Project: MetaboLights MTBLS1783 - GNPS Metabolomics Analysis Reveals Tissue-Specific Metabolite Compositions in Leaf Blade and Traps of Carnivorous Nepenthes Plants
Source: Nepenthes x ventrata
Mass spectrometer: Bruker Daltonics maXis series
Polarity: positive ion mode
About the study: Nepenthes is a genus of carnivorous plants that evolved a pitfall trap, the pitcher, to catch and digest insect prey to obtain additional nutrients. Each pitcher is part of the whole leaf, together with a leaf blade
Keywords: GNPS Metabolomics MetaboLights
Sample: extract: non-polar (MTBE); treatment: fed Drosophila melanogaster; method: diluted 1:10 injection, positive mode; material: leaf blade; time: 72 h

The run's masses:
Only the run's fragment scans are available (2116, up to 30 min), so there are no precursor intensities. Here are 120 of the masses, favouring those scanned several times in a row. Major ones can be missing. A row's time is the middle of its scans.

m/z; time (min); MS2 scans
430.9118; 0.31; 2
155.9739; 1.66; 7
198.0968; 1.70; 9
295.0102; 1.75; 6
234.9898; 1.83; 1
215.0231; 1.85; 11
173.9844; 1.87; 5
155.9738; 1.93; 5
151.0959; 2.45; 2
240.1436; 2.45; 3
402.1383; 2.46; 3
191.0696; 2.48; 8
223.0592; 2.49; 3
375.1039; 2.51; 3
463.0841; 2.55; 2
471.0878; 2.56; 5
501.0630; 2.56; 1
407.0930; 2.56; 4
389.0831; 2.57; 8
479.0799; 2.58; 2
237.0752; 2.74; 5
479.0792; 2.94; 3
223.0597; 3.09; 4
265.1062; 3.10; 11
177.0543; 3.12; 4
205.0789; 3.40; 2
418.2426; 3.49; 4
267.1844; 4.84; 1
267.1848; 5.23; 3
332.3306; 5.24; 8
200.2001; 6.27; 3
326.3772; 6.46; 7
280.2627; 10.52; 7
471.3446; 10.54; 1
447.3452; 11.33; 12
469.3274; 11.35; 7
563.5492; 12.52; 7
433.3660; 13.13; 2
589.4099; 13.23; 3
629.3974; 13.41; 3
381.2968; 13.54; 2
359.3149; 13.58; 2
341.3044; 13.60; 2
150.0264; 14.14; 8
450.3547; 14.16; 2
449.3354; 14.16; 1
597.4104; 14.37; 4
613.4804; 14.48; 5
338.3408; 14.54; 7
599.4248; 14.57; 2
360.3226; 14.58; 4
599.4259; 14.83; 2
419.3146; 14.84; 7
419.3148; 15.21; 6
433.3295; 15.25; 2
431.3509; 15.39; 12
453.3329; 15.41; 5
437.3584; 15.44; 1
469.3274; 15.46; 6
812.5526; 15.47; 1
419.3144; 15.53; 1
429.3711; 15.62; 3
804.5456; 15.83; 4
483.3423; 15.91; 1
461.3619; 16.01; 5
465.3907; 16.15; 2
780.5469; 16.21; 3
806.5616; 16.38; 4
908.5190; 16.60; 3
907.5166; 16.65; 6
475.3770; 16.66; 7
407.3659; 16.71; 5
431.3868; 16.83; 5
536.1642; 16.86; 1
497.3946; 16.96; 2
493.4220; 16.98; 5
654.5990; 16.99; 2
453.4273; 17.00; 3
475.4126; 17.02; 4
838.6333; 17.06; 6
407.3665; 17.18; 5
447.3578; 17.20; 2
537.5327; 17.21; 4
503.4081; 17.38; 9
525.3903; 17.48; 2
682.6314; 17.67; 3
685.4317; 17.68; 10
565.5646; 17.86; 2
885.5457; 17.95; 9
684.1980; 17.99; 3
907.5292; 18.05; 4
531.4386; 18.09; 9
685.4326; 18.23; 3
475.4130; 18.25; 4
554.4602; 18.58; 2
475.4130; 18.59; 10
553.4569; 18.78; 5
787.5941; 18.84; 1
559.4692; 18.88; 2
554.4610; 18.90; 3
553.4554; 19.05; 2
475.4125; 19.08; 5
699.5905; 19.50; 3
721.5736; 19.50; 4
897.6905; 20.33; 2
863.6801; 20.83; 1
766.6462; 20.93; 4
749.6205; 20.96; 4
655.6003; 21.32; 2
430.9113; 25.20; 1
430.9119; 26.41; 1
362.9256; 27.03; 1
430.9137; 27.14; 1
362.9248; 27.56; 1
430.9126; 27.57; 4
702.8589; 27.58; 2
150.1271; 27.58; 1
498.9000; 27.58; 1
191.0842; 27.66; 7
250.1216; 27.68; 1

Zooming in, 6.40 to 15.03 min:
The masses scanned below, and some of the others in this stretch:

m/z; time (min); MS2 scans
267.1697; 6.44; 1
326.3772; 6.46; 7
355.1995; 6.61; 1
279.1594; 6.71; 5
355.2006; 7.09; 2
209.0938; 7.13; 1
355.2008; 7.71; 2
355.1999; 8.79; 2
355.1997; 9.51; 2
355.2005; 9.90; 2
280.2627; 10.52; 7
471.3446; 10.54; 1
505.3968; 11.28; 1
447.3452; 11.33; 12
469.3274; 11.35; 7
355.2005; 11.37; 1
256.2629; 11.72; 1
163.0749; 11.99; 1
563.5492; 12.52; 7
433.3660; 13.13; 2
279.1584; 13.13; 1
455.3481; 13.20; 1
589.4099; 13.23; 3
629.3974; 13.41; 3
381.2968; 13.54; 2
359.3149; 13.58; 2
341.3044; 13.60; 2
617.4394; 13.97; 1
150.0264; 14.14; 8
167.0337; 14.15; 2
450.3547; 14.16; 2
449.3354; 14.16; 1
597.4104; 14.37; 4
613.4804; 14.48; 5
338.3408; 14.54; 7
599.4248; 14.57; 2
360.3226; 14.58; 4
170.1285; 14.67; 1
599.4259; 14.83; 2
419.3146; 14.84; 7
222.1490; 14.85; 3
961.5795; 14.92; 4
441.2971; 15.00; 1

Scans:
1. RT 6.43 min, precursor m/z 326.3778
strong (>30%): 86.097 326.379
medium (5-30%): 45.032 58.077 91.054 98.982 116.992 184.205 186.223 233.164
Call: Tentative composition C22H48N+.

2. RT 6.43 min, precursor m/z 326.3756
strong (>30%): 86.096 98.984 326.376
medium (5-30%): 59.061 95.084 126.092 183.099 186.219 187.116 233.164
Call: Tentative composition C22H48N+. This scan alone may not settle the call.

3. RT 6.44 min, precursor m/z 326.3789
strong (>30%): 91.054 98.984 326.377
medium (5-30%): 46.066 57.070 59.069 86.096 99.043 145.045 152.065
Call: Tentative composition C22H48N+. This scan alone may not settle the call.

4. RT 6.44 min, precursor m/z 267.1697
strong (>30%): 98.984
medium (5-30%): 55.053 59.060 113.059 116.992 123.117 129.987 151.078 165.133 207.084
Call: Tentatively Tributyl phosphate, CCCCOP(=O)(OCCCC)OCCCC (C12H27O4P, [M+H]+). This scan alone may not settle the call.
Possible structures for C12H27O4P [M+H]+ (probability):
- Tributyl phosphate, CCCCOP(=O)(OCCCC)OCCCC: 0.57
- Triisobutyl phosphate, CC(C)COP(=O)(OCC(C)C)OCC(C)C: 0.05
- other: 0.38
Peak formulas, by exact mass:
- 123.117 = C9H15+
- 98.984 = H4O4P+ (loss of C12H24)

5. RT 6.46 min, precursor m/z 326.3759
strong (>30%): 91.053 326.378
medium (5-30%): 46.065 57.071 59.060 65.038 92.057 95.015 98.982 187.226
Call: Ion formula C22H48N+; adduct and structure open. This scan alone may not settle the call.

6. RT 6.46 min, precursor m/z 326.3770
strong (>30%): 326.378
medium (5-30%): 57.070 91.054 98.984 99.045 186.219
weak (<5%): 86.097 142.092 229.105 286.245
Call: Tentative composition C22H48N+.

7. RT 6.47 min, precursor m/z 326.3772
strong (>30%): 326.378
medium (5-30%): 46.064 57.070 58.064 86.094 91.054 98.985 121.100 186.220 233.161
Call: Ion formula C22H48N+; adduct and structure open.

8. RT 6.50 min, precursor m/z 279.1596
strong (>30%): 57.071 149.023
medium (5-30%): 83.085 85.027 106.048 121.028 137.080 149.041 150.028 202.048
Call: C16H23O4+; most likely C16H22O4 as [M+H]+. No structure assigned.
Possible structures for C16H22O4 [M+H]+ (probability):
- Dibutyl phthalate, CCCCOC(=O)c1ccccc1C(=O)OCCCC: 0.22
- Diisobutyl phthalate, CC(C)COC(=O)c1ccccc1C(=O)OCC(C)C: 0.06
- Butyl isobutyl phthalate, CCCCOC(=O)c1ccccc1C(=O)OCC(C)C: 0.04
- Octyl hydrogen phthalate, CCCCCCCCOC(=O)c1ccccc1C(=O)O: 0.03
- other: 0.65
Peak formulas, by exact mass:
- 149.023 = C8H5O3+ (loss of C8H18O)
- 137.080 = C5H13O4+ (loss of C11H10)
- 121.028 = C7H5O2+ (loss of C9H18O2)
- 85.027 = C4H5O2+ (loss of C12H18O2)
- 83.085 = C6H11+ (loss of C10H12O4)
- 57.071 = C4H9+

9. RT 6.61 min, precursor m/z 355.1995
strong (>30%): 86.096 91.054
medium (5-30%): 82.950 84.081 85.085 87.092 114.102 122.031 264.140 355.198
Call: Tentative composition C21H27N2O3+. This scan alone may not settle the call.
Peak formulas, by exact mass:
- 355.198 = C21H27N2O3+ precursor
- 91.054 = C7H7+
- 87.092 = C4H11N2+
- 86.096 = C5H12N+
- 84.081 = C5H10N+

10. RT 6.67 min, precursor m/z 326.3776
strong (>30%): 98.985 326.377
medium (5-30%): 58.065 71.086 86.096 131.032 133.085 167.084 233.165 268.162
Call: Ion formula C22H48N+; adduct and structure open. This scan alone may not settle the call.

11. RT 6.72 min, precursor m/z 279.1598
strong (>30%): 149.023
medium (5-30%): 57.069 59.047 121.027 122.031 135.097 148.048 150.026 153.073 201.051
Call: C16H23O4+; most likely C16H22O4 as [M+H]+. No structure assigned. Likely class: Benzene and substituted derivatives.
Possible structures for C16H22O4 [M+H]+ (probability):
- Dibutyl phthalate, CCCCOC(=O)c1ccccc1C(=O)OCCCC: 0.21
- Diisobutyl phthalate, CC(C)COC(=O)c1ccccc1C(=O)OCC(C)C: 0.14
- other: 0.65
Peak formulas, by exact mass:
- 149.023 = C8H5O3+ (loss of C8H18O)
- 121.027 = C7H5O2+ (loss of C9H18O2)
- 57.069 = C4H9+

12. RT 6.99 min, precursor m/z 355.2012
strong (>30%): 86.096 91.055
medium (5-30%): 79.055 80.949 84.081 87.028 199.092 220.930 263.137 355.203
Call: Ion formula C21H27N2O3+; adduct and structure open. This scan alone may not settle the call.
Peak formulas, by exact mass:
- 355.203 = C21H27N2O3+ precursor
- 263.137 = C14H19N2O3+ (loss of C7H8)
- 91.055 = C7H7+
- 86.096 = C5H12N+
- 84.081 = C5H10N+
- 79.055 = C6H7+

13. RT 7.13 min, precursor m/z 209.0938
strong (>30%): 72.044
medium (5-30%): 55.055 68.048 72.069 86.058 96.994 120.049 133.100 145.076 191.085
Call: Tentative composition C7H17N2O3S+. This spectrum alone may not be enough to confirm it.
Peak formulas, by exact mass:
- 191.085 = C7H15N2O2S+ (loss of H2O)
- 96.994 = CH5O3S+ (loss of C6H12N2)
- 72.044 = C3H6NO+ (loss of C4H11NO2S)
- 68.048 = C4H6N+
- 55.055 = C4H7+ (loss of C3H10N2O3S)

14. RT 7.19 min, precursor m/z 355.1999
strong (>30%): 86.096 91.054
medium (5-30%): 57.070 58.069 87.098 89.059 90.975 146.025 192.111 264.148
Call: Tentative composition C21H27N2O3+. This scan alone may not settle the call.
Peak formulas, by exact mass:
- 91.054 = C7H7+
- 86.096 = C5H12N+
- 57.070 = C4H9+

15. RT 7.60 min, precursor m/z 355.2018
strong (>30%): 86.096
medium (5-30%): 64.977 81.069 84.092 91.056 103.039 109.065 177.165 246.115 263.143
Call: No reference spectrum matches. Formula: undetermined. By mass alone: 109.065 C7H9O+, 103.039 C4H7O3+, 86.096 C5H12N+.

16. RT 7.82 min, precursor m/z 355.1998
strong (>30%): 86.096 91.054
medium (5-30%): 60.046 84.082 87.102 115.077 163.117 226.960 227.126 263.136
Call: Tentative composition C21H27N2O3+. This scan alone may not settle the call.
Peak formulas, by exact mass:
- 91.054 = C7H7+
- 86.096 = C5H12N+
- 84.082 = C5H10N+

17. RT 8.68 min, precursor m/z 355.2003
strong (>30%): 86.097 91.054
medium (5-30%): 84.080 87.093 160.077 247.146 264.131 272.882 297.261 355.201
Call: Tentative composition C21H27N2O3+. This scan alone may not settle the call.
Peak formulas, by exact mass:
- 355.201 = C21H27N2O3+ precursor
- 91.054 = C7H7+
- 87.093 = C4H11N2+
- 86.097 = C5H12N+
- 84.080 = C5H10N+

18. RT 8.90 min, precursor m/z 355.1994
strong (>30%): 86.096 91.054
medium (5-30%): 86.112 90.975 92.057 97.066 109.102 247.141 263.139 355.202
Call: Tentative composition C21H27N2O3+. This scan alone may not settle the call.
Peak formulas, by exact mass:
- 355.202 = C21H27N2O3+ precursor
- 263.139 = C14H19N2O3+ (loss of C7H8)
- 109.102 = C8H13+
- 91.054 = C7H7+
- 86.096 = C5H12N+

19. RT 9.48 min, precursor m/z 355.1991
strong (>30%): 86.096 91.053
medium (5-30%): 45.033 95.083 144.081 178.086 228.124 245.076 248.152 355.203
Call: Tentative composition C21H27N2O3+. This scan alone may not settle the call.
Peak formulas, by exact mass:
- 355.203 = C21H27N2O3+ precursor
- 228.124 = C14H16N2O+•
- 178.086 = C10H12NO2+ (loss of C11H15NO)
- 144.081 = C10H10N+
- 91.053 = C7H7+
- 86.096 = C5H12N+
- 45.033 = C2H5O+

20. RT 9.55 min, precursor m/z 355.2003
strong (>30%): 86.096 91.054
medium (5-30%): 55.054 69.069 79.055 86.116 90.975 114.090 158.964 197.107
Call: Tentative composition C21H27N2O3+.
Peak formulas, by exact mass:
- 197.107 = C13H13N2+ (loss of C8H14O3)
- 91.054 = C7H7+
- 86.096 = C5H12N+
- 69.069 = C5H9+
- 55.054 = C4H7+

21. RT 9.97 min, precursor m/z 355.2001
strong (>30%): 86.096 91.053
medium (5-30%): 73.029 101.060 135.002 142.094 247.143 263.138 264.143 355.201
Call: Tentative composition C21H27N2O3+. This scan alone may not settle the call.
Peak formulas, by exact mass:
- 355.201 = C21H27N2O3+ precursor
- 263.138 = C14H19N2O3+ (loss of C7H8)
- 247.143 = C14H19N2O2+ (loss of C7H8O)
- 101.060 = C5H9O2+
- 86.096 = C5H12N+
- 73.029 = C3H5O2+

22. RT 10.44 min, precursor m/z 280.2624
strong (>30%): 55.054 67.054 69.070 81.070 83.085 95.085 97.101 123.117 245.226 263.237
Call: A weak lead: FA 18:2 amide, C18H33NO, [M+H]+.
Peak formulas, by exact mass:
- 263.237 = C18H31O+ (loss of NH3)
- 245.226 = C18H29+ (loss of H2O + NH3)
- 123.117 = C9H15+ (loss of C9H19NO)
- 97.101 = C7H13+ (loss of C11H21NO)
- 95.085 = C7H11+ (loss of C11H23NO)
- 83.085 = C6H11+ (loss of C12H23NO)
- 81.070 = C6H9+ (loss of C12H25NO)
- 69.070 = C5H9+
- 67.054 = C5H7+
- 55.054 = C4H7+

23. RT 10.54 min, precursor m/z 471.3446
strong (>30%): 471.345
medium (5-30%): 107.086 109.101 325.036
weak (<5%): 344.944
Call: Tentative composition C30H47O4+.
Possible structures for C30H48O5 [M+H-H2O]+ (probability):
- Panaxadione, CC(C)(O)C1CCC(C)(C2CCC3(C)C2C(=O)CC2C4(C)CCC(=O)C(C)(C)C4C(O)CC23C)O1: 0.14
- other: 0.86
Peak formulas, by exact mass:
- 471.345 = C30H47O4+ precursor
- 109.101 = C8H13+
- 107.086 = C8H11+

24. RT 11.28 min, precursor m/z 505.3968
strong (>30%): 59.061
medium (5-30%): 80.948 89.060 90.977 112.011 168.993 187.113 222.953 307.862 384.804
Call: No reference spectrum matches. Formula: undetermined. By mass alone: 89.060 C4H9O2+, 59.061 C2H7N2+.

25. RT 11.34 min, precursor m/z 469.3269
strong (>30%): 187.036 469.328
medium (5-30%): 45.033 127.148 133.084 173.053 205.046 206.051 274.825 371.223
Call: Tentative composition C28H46NaO4+. Another ion of the same compound would help confirm this.
Peak formulas, by exact mass:
- 205.046 = C9H10NaO4+
- 187.036 = C9H8NaO3+
- 127.148 = C9H19+
- 45.033 = C2H5O+

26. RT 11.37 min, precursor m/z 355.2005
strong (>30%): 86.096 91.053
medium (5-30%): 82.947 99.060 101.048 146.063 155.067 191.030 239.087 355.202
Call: Tentative composition C21H27N2O3+.
Peak formulas, by exact mass:
- 355.202 = C21H27N2O3+ precursor
- 91.053 = C7H7+
- 86.096 = C5H12N+

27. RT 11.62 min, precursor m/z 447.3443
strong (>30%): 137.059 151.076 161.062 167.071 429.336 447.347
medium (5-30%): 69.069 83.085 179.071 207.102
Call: Tentative composition C28H47O4+.
Peak formulas, by exact mass:
- 447.347 = C28H47O4+ precursor
- 429.336 = C28H45O3+ (loss of H2O)
- 207.102 = C12H15O3+
- 179.071 = C10H11O3+
- 167.071 = C9H11O3+
- 151.076 = C9H11O2+
- 137.059 = C8H9O2+
- 83.085 = C6H11+
- 69.069 = C5H9+

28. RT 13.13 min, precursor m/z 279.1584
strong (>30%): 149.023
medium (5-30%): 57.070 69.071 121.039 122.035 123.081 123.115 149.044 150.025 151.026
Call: [M+H]+ of C16H22O4; a weak lead is Dibutyl phthalate, CCCCOC(=O)c1ccccc1C(=O)OCCCC or something close to it.
Possible structures for C16H22O4 [M+H]+ (probability):
- Dibutyl phthalate, CCCCOC(=O)c1ccccc1C(=O)OCCCC: 0.19
- Diisobutyl phthalate, CC(C)COC(=O)c1ccccc1C(=O)OCC(C)C: 0.04
- other: 0.77
Peak formulas, by exact mass:
- 149.023 = C8H5O3+ (loss of C8H18O)
- 123.081 = C8H11O+ (loss of C8H12O3)
- 69.071 = C5H9+
- 57.070 = C4H9+

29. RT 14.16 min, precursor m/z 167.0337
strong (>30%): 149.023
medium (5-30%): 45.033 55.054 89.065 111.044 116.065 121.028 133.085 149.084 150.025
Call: C8H7O4+; most likely C8H6O4 as [M+H]+. No structure assigned.

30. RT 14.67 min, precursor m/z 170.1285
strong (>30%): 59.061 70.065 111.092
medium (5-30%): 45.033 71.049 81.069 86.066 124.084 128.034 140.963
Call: C8H16N3O+; most likely C8H15N3O as [M+H]+. No structure assigned.
Possible structures for C8H15N3O [M+H]+ (probability):
- 1-(3-amino-3,8-diazabicyclo[3.2.1]octan-8-yl)ethanone, CC(=O)N1C2CCC1CN(N)C2: 0.07
- (2,4-dimethylpent-1-en-3-ylideneamino)urea, C=C(C)C(=NNC(N)=O)C(C)C: 0.05
- other: 0.88
Peak formulas, by exact mass:
- 111.092 = C6H11N2+ (loss of C2H5NO)
- 81.069 = C6H9+ (loss of C2H7N3O)
- 71.049 = C4H7O+ (loss of C4H9N3)
- 70.065 = C4H8N+ (loss of C4H8N2O)
- 59.061 = C2H7N2+ (loss of C6H9NO)
- 45.033 = C2H5O+ (loss of C6H11N3)

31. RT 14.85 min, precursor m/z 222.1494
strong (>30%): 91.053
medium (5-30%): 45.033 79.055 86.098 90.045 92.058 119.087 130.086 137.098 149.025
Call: Tentative composition C13H20NO2+.
Peak formulas, by exact mass:
- 130.086 = C6H12NO2+ (loss of C7H8)
- 91.053 = C7H7+ (loss of C6H13NO2)
- 79.055 = C6H7+ (loss of C7H13NO2)
- 45.033 = C2H5O+ (loss of C11H15NO)

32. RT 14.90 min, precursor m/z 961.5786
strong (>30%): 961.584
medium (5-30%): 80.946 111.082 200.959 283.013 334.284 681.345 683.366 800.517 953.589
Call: A weak lead: PI 42:6, C51H87O13P, [M+Na]+.
Peak formulas, by exact mass:
- 961.584 = C51H87NaO13P+ precursor
- 283.013 = C13H9NaO4P+

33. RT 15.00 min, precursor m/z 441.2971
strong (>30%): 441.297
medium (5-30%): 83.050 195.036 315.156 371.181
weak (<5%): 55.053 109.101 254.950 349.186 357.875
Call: Tentative composition C26H42NaO4+. This scan alone may not settle the call.

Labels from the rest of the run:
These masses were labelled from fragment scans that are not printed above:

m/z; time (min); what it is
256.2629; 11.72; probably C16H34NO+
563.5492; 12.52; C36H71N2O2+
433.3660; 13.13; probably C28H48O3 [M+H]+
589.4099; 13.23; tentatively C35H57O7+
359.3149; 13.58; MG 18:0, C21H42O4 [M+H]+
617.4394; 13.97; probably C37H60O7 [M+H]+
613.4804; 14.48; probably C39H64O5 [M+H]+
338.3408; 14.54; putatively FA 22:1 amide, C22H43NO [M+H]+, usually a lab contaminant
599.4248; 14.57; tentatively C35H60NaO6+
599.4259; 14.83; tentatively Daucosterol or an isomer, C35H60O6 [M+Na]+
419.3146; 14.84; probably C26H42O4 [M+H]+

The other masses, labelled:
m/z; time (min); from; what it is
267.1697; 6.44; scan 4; tentatively Tributyl phosphate, C12H27O4P [M+H]+, usually a lab contaminant
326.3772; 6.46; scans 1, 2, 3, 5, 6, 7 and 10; tentatively C22H48N+
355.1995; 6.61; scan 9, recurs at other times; tentatively C21H27N2O3+ (perhaps background, or a peak's tail)
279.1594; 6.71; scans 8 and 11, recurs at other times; probably C16H22O4 [M+H]+ (perhaps background, or a peak's tail)
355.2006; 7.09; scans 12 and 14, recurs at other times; probably C21H27N2O3+ (perhaps background, or a peak's tail)
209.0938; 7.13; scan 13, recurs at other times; tentatively C7H17N2O3S+ (perhaps background, or a peak's tail)
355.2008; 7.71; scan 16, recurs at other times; tentatively C21H27N2O3+ (perhaps background, or a peak's tail)
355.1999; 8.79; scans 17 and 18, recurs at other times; tentatively C21H27N2O3+ (perhaps background, or a peak's tail)
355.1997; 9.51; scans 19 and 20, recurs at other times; tentatively C21H27N2O3+ (perhaps background, or a peak's tail)
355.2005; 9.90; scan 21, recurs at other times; tentatively C21H27N2O3+ (perhaps background, or a peak's tail)
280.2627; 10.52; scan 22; tentatively FA 18:2 amide, C18H33NO [M+H]+
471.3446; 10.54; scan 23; tentatively C30H47O4+
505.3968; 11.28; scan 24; unassigned
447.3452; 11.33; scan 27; tentatively C28H47O4+
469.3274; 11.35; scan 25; tentatively C28H46NaO4+
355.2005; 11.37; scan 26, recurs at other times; tentatively C21H27N2O3+ (perhaps background, or a peak's tail)
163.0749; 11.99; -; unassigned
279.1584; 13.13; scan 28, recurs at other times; tentatively Dibutyl phthalate or an isomer, C16H22O4 [M+H]+, usually a lab contaminant (perhaps background, or a peak's tail)
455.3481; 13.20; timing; probably [M+Na]+ of the molecule that gives 433.3660 (C28H48O3)
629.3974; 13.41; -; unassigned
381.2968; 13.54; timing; probably [M+Na]+ of the molecule that gives 359.3149 (MG 18:0)
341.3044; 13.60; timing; probably [M+H-H2O]+ of the molecule that gives 359.3149 (MG 18:0)
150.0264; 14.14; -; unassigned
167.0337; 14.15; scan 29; probably C8H6O4 [M+H]+
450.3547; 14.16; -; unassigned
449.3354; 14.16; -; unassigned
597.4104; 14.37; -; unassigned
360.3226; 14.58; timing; probably [M+Na]+ of the molecule that gives 338.3408 (putatively FA 22:1 amide), usually a lab contaminant
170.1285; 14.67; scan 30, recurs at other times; probably C8H15N3O [M+H]+ (perhaps background, or a peak's tail)
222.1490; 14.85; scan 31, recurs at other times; tentatively C13H20NO2+ (perhaps background, or a peak's tail)
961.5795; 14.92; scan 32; tentatively PI 42:6, C51H87O13P [M+Na]+
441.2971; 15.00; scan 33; tentatively C26H42NaO4+

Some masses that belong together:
- At 13.13 min, 2 masses probably come from one molecule, C28H48O3: 433.3660 [M+H]+ and 455.3481 [M+Na]+.
- At 13.58 min, 3 masses probably come from one molecule, MG 18:0 (C21H42O4): 359.3149 [M+H]+, 381.2968 [M+Na]+ and 341.3044 [M+H-H2O]+.
- At 14.54 min, 2 masses probably come from one molecule, putatively FA 22:1 amide (C22H43NO), usually a lab contaminant: 338.3408 [M+H]+ and 360.3226 [M+Na]+.